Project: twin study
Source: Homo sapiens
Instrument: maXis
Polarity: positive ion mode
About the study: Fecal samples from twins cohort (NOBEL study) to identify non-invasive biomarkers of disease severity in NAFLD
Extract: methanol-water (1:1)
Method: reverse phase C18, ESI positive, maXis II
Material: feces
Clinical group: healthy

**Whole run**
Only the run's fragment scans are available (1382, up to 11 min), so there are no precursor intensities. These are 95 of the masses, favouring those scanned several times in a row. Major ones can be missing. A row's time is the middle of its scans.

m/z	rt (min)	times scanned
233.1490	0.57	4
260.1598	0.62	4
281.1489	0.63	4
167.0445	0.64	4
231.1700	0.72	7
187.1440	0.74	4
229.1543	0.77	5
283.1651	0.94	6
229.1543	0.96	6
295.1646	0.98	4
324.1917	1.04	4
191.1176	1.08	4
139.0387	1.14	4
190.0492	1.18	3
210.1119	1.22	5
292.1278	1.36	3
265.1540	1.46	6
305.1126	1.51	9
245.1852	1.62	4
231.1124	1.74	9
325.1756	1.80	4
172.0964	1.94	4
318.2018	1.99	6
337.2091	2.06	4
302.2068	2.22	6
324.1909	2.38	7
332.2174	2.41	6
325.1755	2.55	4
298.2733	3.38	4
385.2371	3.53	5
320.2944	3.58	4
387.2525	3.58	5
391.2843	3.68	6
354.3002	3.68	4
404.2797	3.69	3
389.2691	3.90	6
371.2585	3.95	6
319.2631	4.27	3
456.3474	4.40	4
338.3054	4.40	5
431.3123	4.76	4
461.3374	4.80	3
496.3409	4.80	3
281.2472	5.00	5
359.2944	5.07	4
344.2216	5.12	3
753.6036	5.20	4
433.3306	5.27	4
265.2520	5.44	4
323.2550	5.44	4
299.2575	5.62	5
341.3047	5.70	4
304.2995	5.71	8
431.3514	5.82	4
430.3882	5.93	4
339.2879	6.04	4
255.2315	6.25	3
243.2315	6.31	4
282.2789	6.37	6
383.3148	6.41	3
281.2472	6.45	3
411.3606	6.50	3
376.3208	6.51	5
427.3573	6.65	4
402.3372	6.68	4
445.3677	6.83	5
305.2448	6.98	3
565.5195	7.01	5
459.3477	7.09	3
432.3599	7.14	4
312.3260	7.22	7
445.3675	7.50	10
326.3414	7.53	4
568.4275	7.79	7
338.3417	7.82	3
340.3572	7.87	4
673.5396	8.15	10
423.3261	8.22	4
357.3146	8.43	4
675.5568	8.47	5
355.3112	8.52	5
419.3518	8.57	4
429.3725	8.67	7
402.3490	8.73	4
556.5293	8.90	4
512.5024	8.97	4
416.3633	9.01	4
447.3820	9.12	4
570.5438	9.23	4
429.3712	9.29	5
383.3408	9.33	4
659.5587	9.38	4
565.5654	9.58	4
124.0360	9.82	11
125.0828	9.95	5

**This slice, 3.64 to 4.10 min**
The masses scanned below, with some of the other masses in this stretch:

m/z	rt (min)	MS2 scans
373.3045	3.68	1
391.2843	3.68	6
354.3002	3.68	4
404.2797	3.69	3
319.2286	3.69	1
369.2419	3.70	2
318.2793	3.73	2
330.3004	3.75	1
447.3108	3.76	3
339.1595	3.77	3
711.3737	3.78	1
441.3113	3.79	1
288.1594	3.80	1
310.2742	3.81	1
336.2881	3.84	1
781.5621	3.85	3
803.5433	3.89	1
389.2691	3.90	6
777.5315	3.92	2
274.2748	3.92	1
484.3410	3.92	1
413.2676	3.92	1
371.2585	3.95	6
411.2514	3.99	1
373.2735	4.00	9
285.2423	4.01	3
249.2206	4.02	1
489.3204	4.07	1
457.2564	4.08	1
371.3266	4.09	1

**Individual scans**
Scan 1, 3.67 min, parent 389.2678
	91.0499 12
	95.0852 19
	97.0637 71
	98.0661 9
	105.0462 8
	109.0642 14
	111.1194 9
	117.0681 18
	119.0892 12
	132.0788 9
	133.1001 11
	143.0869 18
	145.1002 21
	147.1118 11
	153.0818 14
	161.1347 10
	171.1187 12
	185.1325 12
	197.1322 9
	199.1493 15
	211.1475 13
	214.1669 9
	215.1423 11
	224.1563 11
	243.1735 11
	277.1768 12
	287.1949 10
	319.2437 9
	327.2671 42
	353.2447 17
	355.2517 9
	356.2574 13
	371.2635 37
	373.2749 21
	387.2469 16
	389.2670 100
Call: Fragment formulas: 327.2671 C23H35O+, 145.1002 C11H13+, 97.0637 C6H9O+. Ion formula probably C24H37O4+.

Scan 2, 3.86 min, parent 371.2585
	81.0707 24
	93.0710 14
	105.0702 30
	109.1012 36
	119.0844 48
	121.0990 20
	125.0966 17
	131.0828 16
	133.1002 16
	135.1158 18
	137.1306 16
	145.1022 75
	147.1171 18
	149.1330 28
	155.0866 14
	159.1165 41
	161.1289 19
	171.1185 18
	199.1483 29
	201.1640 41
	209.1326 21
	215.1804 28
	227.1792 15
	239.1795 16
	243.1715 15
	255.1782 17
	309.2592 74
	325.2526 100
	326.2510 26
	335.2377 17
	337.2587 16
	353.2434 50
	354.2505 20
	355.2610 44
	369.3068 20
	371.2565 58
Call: Losses from the precursor: 2 H2O to 335.2377, CH2O2 to 325.2526. Fragment formulas: 325.2526 C23H33O+, 309.2592 C23H33+, 201.1640 C15H21+, 159.1165 C12H15+, 119.0844 C9H11+, 109.1012 C8H13+. Tentatively 3,12-Diketocholanic acid, CC(CCC(=O)O)C1CCC2C3CCC4CC(=O)CCC4(C)C3CC(=O)C12C or a related isomer (C24H36O4, [M+H-H2O]+). Likely class: Steroids and steroid derivatives.
Ranked candidates: 3,12-Diketocholanic acid, CC(CCC(=O)O)C1CCC2C3CCC4CC(=O)CCC4(C)C3CC(=O)C12C as [M+H-H2O]+ 38%; 3beta-Hydroxy-19-oxochol-5-en-24-oic Acid, CC(CCC(=O)O)C1CCC2C3CC=C4CC(O)CCC4(C=O)C3CCC12C as [M+H-H2O]+ 4%; 3-alpha-7-beta-12-keto, CC(CCC(=O)O)C1CCC2C3C(O)CC4CC(O)CCC4(C)C3CC(=O)C12C as [M+H-2H2O]+ 4%; 3,6-Diketocholanic acid, CC(CCC(=O)O)C1CCC2C3CC(=O)C4CC(=O)CCC4(C)C3CCC12C as [M+H-H2O]+ 3%; other 51%

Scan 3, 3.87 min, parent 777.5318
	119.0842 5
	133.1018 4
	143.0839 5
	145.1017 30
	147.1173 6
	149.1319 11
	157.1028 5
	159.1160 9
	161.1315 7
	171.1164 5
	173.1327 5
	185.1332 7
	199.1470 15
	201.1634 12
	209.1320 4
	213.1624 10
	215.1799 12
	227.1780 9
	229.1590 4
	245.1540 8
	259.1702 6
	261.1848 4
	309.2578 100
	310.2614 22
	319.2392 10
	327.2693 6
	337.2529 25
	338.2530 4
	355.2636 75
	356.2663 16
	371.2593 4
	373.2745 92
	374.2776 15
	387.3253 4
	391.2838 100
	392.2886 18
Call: Appears at about the same time as scan 2, and the two masses fit one molecule, C24H36O4, as [M+H-H2O]+ there and [2M+H]+ here. From this scan alone: Fragments with one fitting formula: 171.1164 C13H15+, 159.1160 C12H15+, 149.1319 C11H17+, 147.1173 C11H15+, 145.1017 C11H13+. No formula scored well. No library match.

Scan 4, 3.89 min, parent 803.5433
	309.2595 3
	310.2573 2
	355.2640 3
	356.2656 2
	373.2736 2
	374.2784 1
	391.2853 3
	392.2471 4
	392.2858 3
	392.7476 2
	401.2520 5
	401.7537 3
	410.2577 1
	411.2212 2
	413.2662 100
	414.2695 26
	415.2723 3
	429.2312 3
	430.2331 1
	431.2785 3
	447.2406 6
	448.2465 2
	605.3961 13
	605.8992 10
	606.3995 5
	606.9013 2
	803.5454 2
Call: Ion formula probably C48H76NaO8+. This scan alone may not settle the call.

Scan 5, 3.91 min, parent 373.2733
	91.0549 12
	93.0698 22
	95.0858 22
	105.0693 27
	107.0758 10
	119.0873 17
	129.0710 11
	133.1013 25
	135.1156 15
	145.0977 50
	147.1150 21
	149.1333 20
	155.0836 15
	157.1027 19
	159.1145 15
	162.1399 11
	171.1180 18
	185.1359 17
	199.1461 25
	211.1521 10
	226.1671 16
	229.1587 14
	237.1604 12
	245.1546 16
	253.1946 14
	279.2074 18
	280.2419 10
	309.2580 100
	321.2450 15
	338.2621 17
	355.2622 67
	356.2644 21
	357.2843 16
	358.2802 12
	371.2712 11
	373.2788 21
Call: Fragment formulas: 355.2622 C24H35O2+, 309.2580 C23H33+. The ion is C24H37O3+. Likely class: Steroids and steroid derivatives.

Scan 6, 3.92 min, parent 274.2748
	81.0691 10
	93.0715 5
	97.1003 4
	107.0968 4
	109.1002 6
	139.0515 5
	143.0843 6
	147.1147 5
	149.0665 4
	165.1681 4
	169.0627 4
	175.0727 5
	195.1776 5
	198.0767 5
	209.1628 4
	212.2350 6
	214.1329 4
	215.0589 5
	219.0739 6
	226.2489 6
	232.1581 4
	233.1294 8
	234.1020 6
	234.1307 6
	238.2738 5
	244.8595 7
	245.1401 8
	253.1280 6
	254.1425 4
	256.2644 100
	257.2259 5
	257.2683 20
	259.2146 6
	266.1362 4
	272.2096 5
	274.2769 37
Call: Losses from the precursor: H2O to 256.2644. Ion formula probably C16H36NO2+.

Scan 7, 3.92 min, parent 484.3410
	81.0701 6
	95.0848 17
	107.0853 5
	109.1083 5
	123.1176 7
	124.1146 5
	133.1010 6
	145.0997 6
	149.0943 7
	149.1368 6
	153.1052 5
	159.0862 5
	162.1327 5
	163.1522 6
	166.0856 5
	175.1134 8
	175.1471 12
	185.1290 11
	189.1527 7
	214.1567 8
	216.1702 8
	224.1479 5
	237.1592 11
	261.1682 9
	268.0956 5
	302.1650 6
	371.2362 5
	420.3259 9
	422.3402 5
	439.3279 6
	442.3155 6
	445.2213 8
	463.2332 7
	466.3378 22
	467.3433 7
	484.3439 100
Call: Losses from the precursor: CH2O2 + H2O to 420.3259. Fragments with one fitting formula: 133.1010 C10H13+, 123.1176 C9H15+, 107.0853 C8H11+, 95.0848 C7H11+, 81.0701 C6H9+. No formula scored well. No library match.

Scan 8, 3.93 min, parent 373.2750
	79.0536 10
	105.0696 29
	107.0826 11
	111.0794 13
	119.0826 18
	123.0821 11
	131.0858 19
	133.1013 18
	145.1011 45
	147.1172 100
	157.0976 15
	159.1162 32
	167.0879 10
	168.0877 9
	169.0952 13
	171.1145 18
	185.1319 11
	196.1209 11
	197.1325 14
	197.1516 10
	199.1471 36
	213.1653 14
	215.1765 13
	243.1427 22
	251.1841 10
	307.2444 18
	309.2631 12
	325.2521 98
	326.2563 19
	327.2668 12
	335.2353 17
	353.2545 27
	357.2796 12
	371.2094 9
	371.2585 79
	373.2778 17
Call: Assigned ions: 325.2521 C23H33O+, 199.1471 C15H19+, 147.1172 C11H15+, 145.1011 C11H13+. The ion is C24H37O3+. Likely class: Steroids and steroid derivatives.

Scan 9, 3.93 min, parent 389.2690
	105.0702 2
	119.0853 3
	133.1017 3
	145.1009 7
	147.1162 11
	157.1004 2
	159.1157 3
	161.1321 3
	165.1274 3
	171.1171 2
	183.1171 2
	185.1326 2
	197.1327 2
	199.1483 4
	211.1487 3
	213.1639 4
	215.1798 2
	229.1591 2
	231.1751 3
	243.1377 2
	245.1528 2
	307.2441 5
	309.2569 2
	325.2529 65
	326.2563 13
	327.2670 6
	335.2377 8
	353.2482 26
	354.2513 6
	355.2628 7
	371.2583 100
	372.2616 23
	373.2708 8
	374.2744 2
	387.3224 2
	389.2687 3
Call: Appears at about the same time as scan 2, and the two masses fit one molecule, C24H36O4, as [M+H-H2O]+ there and [M+H]+ here. That would make the ion C24H37O4+.

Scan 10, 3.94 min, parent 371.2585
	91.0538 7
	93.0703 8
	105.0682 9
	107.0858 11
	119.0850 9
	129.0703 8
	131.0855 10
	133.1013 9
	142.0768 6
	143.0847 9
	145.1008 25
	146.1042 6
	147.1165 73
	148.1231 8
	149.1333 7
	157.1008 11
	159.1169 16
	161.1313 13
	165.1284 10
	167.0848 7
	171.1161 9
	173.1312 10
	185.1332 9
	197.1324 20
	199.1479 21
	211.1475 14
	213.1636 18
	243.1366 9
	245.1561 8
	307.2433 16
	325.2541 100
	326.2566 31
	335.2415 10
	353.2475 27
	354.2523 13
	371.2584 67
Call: Assigned ions: 353.2475 C24H33O2+, 325.2541 C23H33O+, 147.1165 C11H15+, 145.1008 C11H13+. The ion is C24H35O3+. Likely class: Steroids and steroid derivatives.
Ranked candidates for C24H34O3 [M+H]+: CC(CCC(=O)O)C1CCC2C3C=CC4C=CCCC4(C)C3CC(=O)C12C (in silico) 10%; 3-Oxo-5beta-chola-8(14),11-dien-24-oic Acid, CC(CCC(=O)O)C1CCC2=C3CCC4CC(=O)CCC4(C)C3C=CC21C 4%; other 86%

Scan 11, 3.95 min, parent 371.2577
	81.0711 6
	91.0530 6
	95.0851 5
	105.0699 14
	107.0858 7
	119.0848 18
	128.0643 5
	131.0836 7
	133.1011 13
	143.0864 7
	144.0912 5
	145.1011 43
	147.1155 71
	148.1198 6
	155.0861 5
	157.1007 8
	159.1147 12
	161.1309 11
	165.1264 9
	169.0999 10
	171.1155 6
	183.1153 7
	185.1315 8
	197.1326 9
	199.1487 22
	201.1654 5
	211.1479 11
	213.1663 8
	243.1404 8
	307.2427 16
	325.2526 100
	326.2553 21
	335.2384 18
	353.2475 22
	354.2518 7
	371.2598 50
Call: Fragments: 325.2526 C23H33O+, 147.1155 C11H15+, 145.1011 C11H13+. The ion is C24H35O3+. Likely class: Steroids and steroid derivatives.

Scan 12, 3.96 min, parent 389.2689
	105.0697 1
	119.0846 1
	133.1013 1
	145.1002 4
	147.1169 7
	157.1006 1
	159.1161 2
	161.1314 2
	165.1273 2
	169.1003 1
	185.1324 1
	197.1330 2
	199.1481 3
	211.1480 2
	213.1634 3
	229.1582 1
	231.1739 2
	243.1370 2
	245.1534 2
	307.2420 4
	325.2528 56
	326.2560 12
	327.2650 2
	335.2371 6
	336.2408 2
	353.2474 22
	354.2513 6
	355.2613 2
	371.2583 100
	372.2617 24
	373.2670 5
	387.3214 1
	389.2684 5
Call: Appears at about the same time as scan 2, and the two masses fit one molecule, C24H36O4, as [M+H-H2O]+ there and [M+H]+ here. The ion is then C24H37O4+.

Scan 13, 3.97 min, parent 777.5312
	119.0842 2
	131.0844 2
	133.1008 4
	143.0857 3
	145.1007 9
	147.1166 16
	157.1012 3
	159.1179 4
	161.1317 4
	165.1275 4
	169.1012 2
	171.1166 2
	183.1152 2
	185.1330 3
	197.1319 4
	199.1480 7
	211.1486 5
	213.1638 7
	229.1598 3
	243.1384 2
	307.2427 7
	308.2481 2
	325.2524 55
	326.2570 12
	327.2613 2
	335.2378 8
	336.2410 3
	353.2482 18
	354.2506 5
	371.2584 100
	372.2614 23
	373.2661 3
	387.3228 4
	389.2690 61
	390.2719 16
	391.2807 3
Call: Comes out with scan 2, and together they fit one molecule, C24H36O4, as [M+H-H2O]+ there and [2M+H]+ here. That would make the ion C48H73O8+.

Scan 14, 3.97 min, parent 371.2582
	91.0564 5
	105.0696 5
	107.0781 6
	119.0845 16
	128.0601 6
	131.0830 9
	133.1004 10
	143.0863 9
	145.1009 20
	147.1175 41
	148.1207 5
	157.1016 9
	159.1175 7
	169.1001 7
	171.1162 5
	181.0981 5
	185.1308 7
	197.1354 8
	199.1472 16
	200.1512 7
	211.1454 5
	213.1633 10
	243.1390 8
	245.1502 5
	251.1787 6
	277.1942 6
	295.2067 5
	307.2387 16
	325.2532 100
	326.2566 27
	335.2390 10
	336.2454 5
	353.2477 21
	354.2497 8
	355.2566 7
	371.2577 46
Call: Fragments: 325.2532 C23H33O+, 147.1175 C11H15+. The ion is C24H35O3+. Likely class: Steroids and steroid derivatives.

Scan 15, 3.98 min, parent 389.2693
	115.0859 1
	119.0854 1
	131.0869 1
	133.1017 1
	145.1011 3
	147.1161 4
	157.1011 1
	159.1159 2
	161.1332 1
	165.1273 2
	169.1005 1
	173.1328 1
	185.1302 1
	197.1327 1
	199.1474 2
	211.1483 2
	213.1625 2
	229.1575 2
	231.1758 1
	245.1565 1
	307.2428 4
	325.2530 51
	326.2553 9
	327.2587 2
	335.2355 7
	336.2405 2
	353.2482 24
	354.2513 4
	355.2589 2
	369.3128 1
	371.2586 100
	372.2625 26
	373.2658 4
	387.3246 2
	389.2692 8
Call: Elutes with scan 2, and the two masses fit one molecule, C24H36O4, as [M+H-H2O]+ there and [M+H]+ here. The ion is then C24H37O4+.

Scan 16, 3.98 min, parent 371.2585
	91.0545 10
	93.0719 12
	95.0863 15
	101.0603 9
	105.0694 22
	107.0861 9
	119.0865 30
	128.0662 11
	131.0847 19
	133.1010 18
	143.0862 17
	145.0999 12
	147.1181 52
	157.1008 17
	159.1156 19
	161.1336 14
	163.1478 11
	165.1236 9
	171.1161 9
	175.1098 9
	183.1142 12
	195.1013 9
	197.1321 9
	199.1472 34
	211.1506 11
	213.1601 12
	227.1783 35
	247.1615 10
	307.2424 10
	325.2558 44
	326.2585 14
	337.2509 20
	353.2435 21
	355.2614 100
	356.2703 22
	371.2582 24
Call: Assigned ions: 227.1783 C17H23+, 199.1472 C15H19+, 159.1156 C12H15+, 133.1010 C10H13+, 131.0847 C10H11+, 105.0694 C8H9+. The ion is C24H35O3+.

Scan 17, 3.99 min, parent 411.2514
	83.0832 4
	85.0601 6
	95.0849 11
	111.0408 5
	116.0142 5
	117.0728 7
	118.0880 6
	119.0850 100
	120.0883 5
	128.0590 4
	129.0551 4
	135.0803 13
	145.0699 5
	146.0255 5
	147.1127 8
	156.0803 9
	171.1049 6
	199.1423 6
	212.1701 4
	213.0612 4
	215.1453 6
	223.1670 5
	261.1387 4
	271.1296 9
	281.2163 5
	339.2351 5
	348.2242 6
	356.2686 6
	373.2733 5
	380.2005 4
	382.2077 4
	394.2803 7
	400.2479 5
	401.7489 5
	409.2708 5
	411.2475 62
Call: Ion C24H36NaO4+, likely [M+Na]+ of C24H36O4; structure open. Likely class: Steroids and steroid derivatives. This ion alone may not settle the call.

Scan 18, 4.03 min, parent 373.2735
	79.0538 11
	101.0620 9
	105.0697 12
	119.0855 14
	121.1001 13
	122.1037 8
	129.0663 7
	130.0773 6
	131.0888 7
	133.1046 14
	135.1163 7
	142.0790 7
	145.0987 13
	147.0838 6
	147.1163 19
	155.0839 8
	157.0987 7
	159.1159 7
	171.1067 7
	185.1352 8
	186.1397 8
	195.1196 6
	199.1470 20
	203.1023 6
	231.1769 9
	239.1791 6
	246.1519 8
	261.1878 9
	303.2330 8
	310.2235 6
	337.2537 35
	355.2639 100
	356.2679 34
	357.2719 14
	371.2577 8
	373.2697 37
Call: Fragments: 355.2639 C24H35O2+, 337.2537 C24H33O+, 199.1470 C15H19+, 147.1163 C11H15+. The ion is C24H37O3+. Likely class: Steroids and steroid derivatives.

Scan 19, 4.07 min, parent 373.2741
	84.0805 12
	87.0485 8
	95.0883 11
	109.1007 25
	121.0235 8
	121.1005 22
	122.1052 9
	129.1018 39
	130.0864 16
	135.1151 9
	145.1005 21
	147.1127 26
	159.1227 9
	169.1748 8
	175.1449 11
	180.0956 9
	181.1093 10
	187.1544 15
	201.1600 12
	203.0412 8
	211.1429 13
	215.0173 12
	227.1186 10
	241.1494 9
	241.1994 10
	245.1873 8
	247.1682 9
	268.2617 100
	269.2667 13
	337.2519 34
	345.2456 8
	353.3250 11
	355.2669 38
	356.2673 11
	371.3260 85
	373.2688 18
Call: Losses from the precursor: 2 H2O to 337.2519. Fragments with one fitting formula: 159.1227 C6H15N4O+, 145.1005 C11H13+, 121.1005 C9H13+, 109.1007 C8H13+, 84.0805 C5H10N+. No formula scored well. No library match.

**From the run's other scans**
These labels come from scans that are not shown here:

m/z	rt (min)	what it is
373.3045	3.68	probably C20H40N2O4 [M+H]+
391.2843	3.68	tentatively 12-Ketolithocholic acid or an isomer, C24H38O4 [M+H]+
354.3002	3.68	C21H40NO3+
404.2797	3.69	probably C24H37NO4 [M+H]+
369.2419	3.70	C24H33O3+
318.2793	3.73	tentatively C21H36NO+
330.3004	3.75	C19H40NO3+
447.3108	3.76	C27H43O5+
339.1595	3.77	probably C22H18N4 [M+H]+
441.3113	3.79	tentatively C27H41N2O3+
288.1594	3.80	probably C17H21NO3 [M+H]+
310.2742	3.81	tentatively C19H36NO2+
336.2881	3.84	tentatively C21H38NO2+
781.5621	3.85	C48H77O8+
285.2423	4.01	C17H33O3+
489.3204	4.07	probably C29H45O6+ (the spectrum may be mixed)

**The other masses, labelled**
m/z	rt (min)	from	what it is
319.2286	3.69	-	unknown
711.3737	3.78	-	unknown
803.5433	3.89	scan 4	tentatively C48H76NaO8+
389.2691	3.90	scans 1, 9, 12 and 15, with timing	probably [M+H]+ of the molecule that gives 371.2585 (tentatively 3,12-Diketocholanic acid or an isomer)
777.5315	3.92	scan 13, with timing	probably [2M+H]+ of the molecule that gives 371.2585 (tentatively 3,12-Diketocholanic acid or an isomer)
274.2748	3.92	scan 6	tentatively C16H36NO2+
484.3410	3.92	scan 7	unknown
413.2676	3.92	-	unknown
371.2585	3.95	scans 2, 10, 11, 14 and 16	tentatively 3,12-Diketocholanic acid or an isomer, C24H36O4 [M+H-H2O]+
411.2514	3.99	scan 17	probably C24H36O4 [M+Na]+
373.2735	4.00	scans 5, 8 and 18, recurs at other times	C24H37O3+ (perhaps background, or a peak's tail)
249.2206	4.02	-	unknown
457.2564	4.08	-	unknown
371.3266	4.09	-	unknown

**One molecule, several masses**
- At 3.95 min, 3 masses probably come from one molecule, tentatively 3,12-Diketocholanic acid or an isomer (C24H36O4): 371.2585 [M+H-H2O]+, 389.2691 [M+H]+ and 777.5315 [2M+H]+.